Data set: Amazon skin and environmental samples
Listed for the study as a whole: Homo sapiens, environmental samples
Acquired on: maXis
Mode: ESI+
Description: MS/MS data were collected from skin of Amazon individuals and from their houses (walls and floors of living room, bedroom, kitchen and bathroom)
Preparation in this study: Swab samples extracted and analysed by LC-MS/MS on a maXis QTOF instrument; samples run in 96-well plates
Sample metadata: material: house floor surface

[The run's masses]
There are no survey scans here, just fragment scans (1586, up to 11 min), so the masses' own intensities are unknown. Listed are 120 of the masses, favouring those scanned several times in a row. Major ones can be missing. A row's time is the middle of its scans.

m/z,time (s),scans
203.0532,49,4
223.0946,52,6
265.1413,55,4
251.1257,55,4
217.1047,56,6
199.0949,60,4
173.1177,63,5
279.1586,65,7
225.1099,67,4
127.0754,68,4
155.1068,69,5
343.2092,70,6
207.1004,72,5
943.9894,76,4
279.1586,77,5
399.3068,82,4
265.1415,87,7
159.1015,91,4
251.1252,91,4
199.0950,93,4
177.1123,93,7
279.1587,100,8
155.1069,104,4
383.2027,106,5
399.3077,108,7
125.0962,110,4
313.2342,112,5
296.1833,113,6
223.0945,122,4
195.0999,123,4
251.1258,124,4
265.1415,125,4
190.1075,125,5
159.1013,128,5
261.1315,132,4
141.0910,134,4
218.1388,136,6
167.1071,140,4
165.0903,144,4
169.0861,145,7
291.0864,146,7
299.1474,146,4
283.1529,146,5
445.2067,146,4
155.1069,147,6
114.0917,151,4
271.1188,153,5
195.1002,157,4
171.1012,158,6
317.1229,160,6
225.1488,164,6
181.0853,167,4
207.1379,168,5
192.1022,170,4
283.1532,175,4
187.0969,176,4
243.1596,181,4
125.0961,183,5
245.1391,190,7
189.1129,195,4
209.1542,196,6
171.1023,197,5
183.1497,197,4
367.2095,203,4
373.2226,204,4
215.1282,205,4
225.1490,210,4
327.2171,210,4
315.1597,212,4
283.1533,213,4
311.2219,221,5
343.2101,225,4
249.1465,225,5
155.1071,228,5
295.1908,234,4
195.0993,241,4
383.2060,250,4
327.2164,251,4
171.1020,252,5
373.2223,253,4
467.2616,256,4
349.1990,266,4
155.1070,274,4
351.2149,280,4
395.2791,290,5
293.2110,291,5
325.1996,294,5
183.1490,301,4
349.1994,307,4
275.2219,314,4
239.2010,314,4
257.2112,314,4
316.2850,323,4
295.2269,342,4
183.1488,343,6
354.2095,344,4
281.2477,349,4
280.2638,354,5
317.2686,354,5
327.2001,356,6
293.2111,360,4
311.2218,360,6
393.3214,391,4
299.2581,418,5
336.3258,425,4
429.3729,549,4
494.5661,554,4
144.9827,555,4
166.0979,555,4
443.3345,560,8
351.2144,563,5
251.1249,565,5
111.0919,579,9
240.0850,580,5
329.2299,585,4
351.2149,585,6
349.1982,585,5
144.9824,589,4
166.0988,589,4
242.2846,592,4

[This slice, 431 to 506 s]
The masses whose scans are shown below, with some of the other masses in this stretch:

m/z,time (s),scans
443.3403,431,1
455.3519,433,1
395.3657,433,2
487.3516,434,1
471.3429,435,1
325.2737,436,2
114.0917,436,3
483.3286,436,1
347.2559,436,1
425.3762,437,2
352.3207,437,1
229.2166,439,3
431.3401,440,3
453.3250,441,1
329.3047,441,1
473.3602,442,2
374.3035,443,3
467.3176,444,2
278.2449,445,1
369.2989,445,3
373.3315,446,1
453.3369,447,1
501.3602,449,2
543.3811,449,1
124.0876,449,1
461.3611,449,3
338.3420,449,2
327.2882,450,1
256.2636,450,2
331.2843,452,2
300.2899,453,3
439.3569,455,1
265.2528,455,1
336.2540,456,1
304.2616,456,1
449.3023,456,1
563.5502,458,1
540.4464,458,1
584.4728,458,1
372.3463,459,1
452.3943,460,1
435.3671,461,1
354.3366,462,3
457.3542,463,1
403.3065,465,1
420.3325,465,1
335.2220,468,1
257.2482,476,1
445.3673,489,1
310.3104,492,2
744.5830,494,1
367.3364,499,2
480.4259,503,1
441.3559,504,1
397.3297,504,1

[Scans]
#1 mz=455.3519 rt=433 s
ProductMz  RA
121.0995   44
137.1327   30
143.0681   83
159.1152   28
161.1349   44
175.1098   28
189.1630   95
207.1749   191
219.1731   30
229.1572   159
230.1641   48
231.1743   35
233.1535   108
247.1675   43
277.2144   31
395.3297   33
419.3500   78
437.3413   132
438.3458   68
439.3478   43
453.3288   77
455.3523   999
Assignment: Composition C30H47O3+; not identified further.
Peak assignments:
455.3523 precursor
437.3413 C30H45O2+ (loss of H2O)
395.3297 C28H43O+ (loss of C2H4O2)
233.1535 C15H21O2+
231.1743 C16H23O+
229.1572 C16H21O+
219.1731 C15H23O+
207.1749 C14H23O+
189.1630 C14H21+
137.1327 C10H17+

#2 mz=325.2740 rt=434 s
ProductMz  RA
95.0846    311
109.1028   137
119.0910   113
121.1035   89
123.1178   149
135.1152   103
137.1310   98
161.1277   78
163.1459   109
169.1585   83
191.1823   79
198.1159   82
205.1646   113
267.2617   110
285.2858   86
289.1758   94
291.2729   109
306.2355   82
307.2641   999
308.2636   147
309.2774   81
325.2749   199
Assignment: Composition C20H37O3+; not identified further.
Peak assignments:
325.2749 precursor
307.2641 C20H35O2+ (loss of H2O)
169.1585 C11H21O+
123.1178 C9H15+
95.0846 C7H11+

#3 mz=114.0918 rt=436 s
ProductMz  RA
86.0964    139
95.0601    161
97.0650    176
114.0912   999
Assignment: Ion C6H12NO+, likely [M+H]+ of C6H11NO; structure open.
Chance of each structure for C6H11NO [M+H]+:
N-Formylpiperidine, O=CN1CCCCC1: 25%
3-amino-3-methylpent-4-en-2-one, C=CC(C)(N)C(C)=O: 5%
5-amino-3-methylpent-3-en-2-one, CC(=O)C(C)=CCN: 3%
none of these: 67%
Peak assignments:
114.0912 precursor
97.0650 C6H9O+ (loss of NH3)
86.0964 C5H12N+ (loss of CO)

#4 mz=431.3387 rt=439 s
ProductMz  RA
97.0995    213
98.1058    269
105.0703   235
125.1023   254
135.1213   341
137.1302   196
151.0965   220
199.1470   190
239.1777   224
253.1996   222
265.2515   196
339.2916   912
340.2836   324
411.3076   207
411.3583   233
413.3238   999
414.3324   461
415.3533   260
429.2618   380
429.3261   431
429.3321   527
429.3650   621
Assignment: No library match. No formula scored well. Low-mass fragments fit 105.0703 C8H9+.

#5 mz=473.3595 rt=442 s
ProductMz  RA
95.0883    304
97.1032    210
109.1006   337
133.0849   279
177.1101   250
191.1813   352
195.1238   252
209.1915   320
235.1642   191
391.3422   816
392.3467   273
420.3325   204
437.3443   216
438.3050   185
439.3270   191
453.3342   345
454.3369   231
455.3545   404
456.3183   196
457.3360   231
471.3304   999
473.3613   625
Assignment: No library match. No formula scored well. Low-mass fragments fit 109.1006 C8H13+.

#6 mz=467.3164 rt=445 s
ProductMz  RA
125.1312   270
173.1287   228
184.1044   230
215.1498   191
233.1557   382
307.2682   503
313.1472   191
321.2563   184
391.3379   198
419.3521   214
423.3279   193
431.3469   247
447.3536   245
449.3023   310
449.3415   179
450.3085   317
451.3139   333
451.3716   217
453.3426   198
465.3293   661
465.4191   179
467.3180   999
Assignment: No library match. No formula scored well. Losses from the precursor: CO2 to 423.3279, C6H10O4 to 321.2563.

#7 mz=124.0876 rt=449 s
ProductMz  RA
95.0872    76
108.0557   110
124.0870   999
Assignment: Ion C6H10N3+, likely [M+H]+ of C6H9N3; structure open.
Chance of each structure for C6H9N3 [M+H]+:
Ampyzine, CN(C)c1cnccn1: 15%
none of these: 85%
Peak assignments:
124.0870 precursor
108.0557 C5H6N3+ (loss of CH4)

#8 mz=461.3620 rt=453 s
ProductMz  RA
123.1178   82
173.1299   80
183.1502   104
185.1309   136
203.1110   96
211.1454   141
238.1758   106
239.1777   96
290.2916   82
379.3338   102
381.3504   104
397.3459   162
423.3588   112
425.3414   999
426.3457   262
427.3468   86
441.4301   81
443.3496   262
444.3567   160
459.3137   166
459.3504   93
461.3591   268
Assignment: Composition C29H49O4+; not identified further.
Peak assignments:
461.3591 precursor
443.3496 C29H47O3+ (loss of H2O)
425.3414 C29H45O2+ (loss of 2 H2O)
397.3459 C28H45O+ (loss of CH2O2 + H2O)
381.3504 C28H45+ (loss of CH4O4)
379.3338 C28H43+
123.1178 C9H15+

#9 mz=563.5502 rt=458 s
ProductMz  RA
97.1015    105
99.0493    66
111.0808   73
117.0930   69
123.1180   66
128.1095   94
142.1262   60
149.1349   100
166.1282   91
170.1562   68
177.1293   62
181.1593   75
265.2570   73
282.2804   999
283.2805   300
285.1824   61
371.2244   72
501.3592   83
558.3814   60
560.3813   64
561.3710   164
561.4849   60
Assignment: Ion formula probably C36H71N2O2+. This spectrum alone may not be enough to confirm it.
Peak assignments:
282.2804 C18H36NO+
181.1593 C12H21O+
111.0808 C7H11O+
97.1015 C7H13+

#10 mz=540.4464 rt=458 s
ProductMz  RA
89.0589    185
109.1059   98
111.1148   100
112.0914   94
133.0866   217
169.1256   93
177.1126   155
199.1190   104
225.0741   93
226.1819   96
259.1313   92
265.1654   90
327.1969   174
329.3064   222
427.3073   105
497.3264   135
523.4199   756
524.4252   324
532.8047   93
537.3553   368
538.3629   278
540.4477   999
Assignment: Ion formula probably C28H62NO8+. A better scan would help confirm this.

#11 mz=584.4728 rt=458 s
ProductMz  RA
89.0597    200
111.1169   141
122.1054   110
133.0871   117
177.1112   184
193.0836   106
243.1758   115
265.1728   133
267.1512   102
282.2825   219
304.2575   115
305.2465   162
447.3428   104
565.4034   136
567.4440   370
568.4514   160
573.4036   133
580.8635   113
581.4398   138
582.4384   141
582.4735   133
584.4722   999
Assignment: Ion formula probably C30H66NO9+.

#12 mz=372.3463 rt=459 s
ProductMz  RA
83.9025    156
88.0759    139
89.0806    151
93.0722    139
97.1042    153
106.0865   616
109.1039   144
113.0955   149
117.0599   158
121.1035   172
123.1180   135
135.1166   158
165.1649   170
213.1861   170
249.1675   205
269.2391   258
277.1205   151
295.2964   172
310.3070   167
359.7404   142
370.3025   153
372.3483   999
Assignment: Ion formula probably C22H46NO3+. A better scan would help confirm this. Much of the strong signal is not assigned to this ion.

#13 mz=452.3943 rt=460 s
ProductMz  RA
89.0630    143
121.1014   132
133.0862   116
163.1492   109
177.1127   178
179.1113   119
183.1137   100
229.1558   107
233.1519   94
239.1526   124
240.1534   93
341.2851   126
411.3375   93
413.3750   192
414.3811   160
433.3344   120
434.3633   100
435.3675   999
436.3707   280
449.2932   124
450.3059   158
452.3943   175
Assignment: Composition C24H54NO6+; not identified further. A better scan would help confirm this.

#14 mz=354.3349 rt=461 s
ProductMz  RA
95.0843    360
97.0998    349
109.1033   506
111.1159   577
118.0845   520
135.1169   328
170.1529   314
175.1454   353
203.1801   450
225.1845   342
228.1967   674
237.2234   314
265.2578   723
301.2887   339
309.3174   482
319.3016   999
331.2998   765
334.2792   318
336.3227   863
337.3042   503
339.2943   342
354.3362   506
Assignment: Ion formula probably C22H44NO2+. A better scan would help confirm this. Much of the strong signal is not assigned to this ion.

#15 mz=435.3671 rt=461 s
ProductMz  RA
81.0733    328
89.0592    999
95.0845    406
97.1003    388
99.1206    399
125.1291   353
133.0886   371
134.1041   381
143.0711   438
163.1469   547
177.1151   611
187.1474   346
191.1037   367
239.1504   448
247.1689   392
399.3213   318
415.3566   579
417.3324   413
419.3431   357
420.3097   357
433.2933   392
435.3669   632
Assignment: Ion formula probably C24H51O6+. A better scan would help confirm this. Much of the strong signal is not assigned to this ion.

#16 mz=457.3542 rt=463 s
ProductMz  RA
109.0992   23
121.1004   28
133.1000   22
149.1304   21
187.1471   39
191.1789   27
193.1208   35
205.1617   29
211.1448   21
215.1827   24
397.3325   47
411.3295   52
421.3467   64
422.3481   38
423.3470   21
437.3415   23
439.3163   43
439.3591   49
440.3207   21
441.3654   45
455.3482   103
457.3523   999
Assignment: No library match. No formula scored well. Losses from the precursor: C2H4O2 to 397.3325.

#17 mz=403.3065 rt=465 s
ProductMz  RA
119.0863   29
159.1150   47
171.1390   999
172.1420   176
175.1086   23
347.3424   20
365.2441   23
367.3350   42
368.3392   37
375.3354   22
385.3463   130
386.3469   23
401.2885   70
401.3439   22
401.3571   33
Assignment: [M+H]+ of C22H42O6; a weak lead is Triethylene glycol bis(2-ethylhexanoate), CCCCC(CC)C(=O)OCCOCCOCCOC(=O)C(CC)CCCC or something close to it.
Chance of each structure for C22H42O6 [M+H]+:
Triethylene glycol bis(2-ethylhexanoate), CCCCC(CC)C(=O)OCCOCCOCCOC(=O)C(CC)CCCC: 48%
CCCCC(CC)C(=O)OC(C)OCCOC(C)OC(=O)C(CC)CCCC: 5%
CCCC(CCC)C(=O)OCCOCCOCCOC(=O)C(CCC)CCC (in silico): 3%
none of these: 44%
Peak assignments:
171.1390 C10H19O2+

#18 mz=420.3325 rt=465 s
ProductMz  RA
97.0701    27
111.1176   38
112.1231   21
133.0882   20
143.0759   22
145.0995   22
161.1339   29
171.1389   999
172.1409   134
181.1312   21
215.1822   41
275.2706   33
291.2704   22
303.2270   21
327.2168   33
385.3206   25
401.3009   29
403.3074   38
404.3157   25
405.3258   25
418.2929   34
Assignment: Elutes with scan 17, and together they fit one molecule, C22H42O6, as [M+H]+ there and [M+NH4]+ here. That would make the ion C22H46NO6+.
Peak assignments:
171.1389 C10H19O2+

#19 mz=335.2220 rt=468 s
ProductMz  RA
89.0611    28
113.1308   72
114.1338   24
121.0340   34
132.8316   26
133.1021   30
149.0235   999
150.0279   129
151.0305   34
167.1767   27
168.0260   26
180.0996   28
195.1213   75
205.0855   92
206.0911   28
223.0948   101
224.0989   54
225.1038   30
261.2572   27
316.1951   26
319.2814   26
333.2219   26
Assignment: Ion C20H31O4+, likely [M+H]+ of C20H30O4; structure open. Likely class: Benzene and substituted derivatives.
Chance of each structure for C20H30O4 [M+H]+:
Butyl octyl phthalate, CCCCCCCCOC(=O)c1ccccc1C(=O)OCCCC: 18%
1-O-butyl 2-O-octan-2-yl benzene-1,2-dicarboxylate, CCCCCCC(C)OC(=O)c1ccccc1C(=O)OCCCC: 3%
none of these: 79%
Peak assignments:
205.0855 C12H13O3+
149.0235 C8H5O3+

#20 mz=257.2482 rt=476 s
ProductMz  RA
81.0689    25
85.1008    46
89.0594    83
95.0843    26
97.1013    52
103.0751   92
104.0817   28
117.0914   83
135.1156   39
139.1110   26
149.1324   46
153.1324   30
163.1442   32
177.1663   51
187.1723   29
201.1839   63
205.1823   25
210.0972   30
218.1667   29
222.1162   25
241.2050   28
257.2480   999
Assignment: A weak lead: FA 15:0 methyl ester, C16H32O2, [M+H]+.

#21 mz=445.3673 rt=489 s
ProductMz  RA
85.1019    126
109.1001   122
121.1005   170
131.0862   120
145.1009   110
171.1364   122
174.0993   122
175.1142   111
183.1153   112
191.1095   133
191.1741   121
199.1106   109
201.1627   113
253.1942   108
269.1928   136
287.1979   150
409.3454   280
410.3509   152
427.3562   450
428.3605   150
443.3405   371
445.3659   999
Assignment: Composition C29H49O3+; not identified further.

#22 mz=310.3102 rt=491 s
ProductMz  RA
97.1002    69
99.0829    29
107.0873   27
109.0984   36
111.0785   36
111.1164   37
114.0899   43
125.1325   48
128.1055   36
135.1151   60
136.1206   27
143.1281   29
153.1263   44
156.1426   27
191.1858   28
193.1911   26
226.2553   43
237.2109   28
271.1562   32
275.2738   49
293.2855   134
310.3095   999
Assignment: Composition C20H40NO+; not identified further. A better scan would help confirm this.

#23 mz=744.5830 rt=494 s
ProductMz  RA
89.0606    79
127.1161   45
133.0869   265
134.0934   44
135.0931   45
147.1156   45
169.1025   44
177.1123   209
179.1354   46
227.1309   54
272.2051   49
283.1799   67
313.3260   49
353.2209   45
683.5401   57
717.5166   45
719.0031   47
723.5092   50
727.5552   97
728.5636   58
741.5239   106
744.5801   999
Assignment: Ion formula probably C38H82NO12+.

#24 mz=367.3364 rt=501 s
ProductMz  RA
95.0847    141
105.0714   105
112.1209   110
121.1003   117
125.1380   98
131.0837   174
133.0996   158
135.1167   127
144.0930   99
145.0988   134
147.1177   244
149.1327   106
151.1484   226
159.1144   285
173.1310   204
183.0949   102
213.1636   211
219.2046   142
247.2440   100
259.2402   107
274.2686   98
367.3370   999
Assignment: Composition C27H43+; not identified further.

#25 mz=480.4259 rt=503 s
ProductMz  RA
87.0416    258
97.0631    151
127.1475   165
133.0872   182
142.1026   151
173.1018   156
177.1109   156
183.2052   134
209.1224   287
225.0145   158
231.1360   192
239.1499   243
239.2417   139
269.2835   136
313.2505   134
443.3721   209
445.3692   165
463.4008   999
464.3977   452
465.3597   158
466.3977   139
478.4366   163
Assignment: Ion formula probably C26H58NO6+. A better scan would help confirm this.

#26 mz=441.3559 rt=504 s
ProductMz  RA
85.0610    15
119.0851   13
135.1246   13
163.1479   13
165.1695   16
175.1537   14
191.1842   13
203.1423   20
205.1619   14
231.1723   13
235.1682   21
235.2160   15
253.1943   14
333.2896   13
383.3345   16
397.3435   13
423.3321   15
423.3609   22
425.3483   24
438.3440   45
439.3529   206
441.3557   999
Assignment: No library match. No formula scored well. Low-mass fragments fit 163.1479 C12H19+, 119.0851 C9H11+.

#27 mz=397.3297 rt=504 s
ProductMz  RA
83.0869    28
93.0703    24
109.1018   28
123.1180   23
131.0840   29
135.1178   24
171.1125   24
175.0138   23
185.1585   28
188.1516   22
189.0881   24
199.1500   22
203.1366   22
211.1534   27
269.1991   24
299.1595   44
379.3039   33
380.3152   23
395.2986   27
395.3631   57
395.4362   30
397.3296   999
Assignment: Ion formula probably C22H46NaO4+. Another ion of the same compound would help confirm this.

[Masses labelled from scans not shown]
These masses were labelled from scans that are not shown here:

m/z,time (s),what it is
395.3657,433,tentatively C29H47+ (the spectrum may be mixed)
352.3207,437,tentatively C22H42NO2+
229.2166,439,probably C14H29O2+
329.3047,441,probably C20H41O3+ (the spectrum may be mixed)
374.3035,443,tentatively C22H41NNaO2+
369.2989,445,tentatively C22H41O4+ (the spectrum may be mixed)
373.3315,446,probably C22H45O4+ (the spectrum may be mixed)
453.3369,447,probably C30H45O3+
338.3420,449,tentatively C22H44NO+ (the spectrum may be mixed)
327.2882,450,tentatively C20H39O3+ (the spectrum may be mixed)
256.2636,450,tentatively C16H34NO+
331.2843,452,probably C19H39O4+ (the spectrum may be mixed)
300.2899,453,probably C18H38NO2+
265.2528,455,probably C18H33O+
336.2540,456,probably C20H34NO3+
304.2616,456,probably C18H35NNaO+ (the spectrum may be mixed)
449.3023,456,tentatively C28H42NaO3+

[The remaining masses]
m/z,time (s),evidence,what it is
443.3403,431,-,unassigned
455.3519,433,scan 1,C30H47O3+
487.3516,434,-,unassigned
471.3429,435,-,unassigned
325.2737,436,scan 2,C20H37O3+
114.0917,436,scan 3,probably C6H11NO [M+H]+
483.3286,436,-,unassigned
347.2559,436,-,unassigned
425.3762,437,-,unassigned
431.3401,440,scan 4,unassigned
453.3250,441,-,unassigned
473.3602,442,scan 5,unassigned
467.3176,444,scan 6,unassigned
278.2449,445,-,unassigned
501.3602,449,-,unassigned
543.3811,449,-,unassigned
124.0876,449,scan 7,probably C6H9N3 [M+H]+
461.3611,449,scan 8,C29H49O4+
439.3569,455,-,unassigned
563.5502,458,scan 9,tentatively C36H71N2O2+
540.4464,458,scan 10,tentatively C28H62NO8+
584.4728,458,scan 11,tentatively C30H66NO9+
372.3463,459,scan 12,tentatively C22H46NO3+ (the spectrum may be mixed)
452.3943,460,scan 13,probably C24H54NO6+
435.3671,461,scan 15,tentatively C24H51O6+ (the spectrum may be mixed)
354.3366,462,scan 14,tentatively C22H44NO2+ (the spectrum may be mixed)
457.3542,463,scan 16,unassigned
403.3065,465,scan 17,"tentatively Triethylene glycol bis(2-ethylhexanoate) or an isomer, C22H42O6 [M+H]+, usually a lab contaminant"
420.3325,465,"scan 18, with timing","probably [M+NH4]+ of the molecule that gives 403.3065 (tentatively Triethylene glycol bis(2-ethylhexanoate) or an isomer), usually a lab contaminant"
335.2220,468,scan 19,probably C20H30O4 [M+H]+
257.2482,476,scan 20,"tentatively FA 15:0 methyl ester, C16H32O2 [M+H]+"
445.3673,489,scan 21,probably C29H49O3+
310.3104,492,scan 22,probably C20H40NO+
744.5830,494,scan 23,tentatively C38H82NO12+
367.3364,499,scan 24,probably C27H43+
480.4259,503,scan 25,tentatively C26H58NO6+
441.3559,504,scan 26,unassigned
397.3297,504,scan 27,tentatively C22H46NaO4+

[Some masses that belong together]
- At 465 s, 2 masses probably come from one molecule, tentatively Triethylene glycol bis(2-ethylhexanoate) or an isomer (C22H42O6), usually a lab contaminant: 403.3065 [M+H]+ and 420.3325 [M+NH4]+.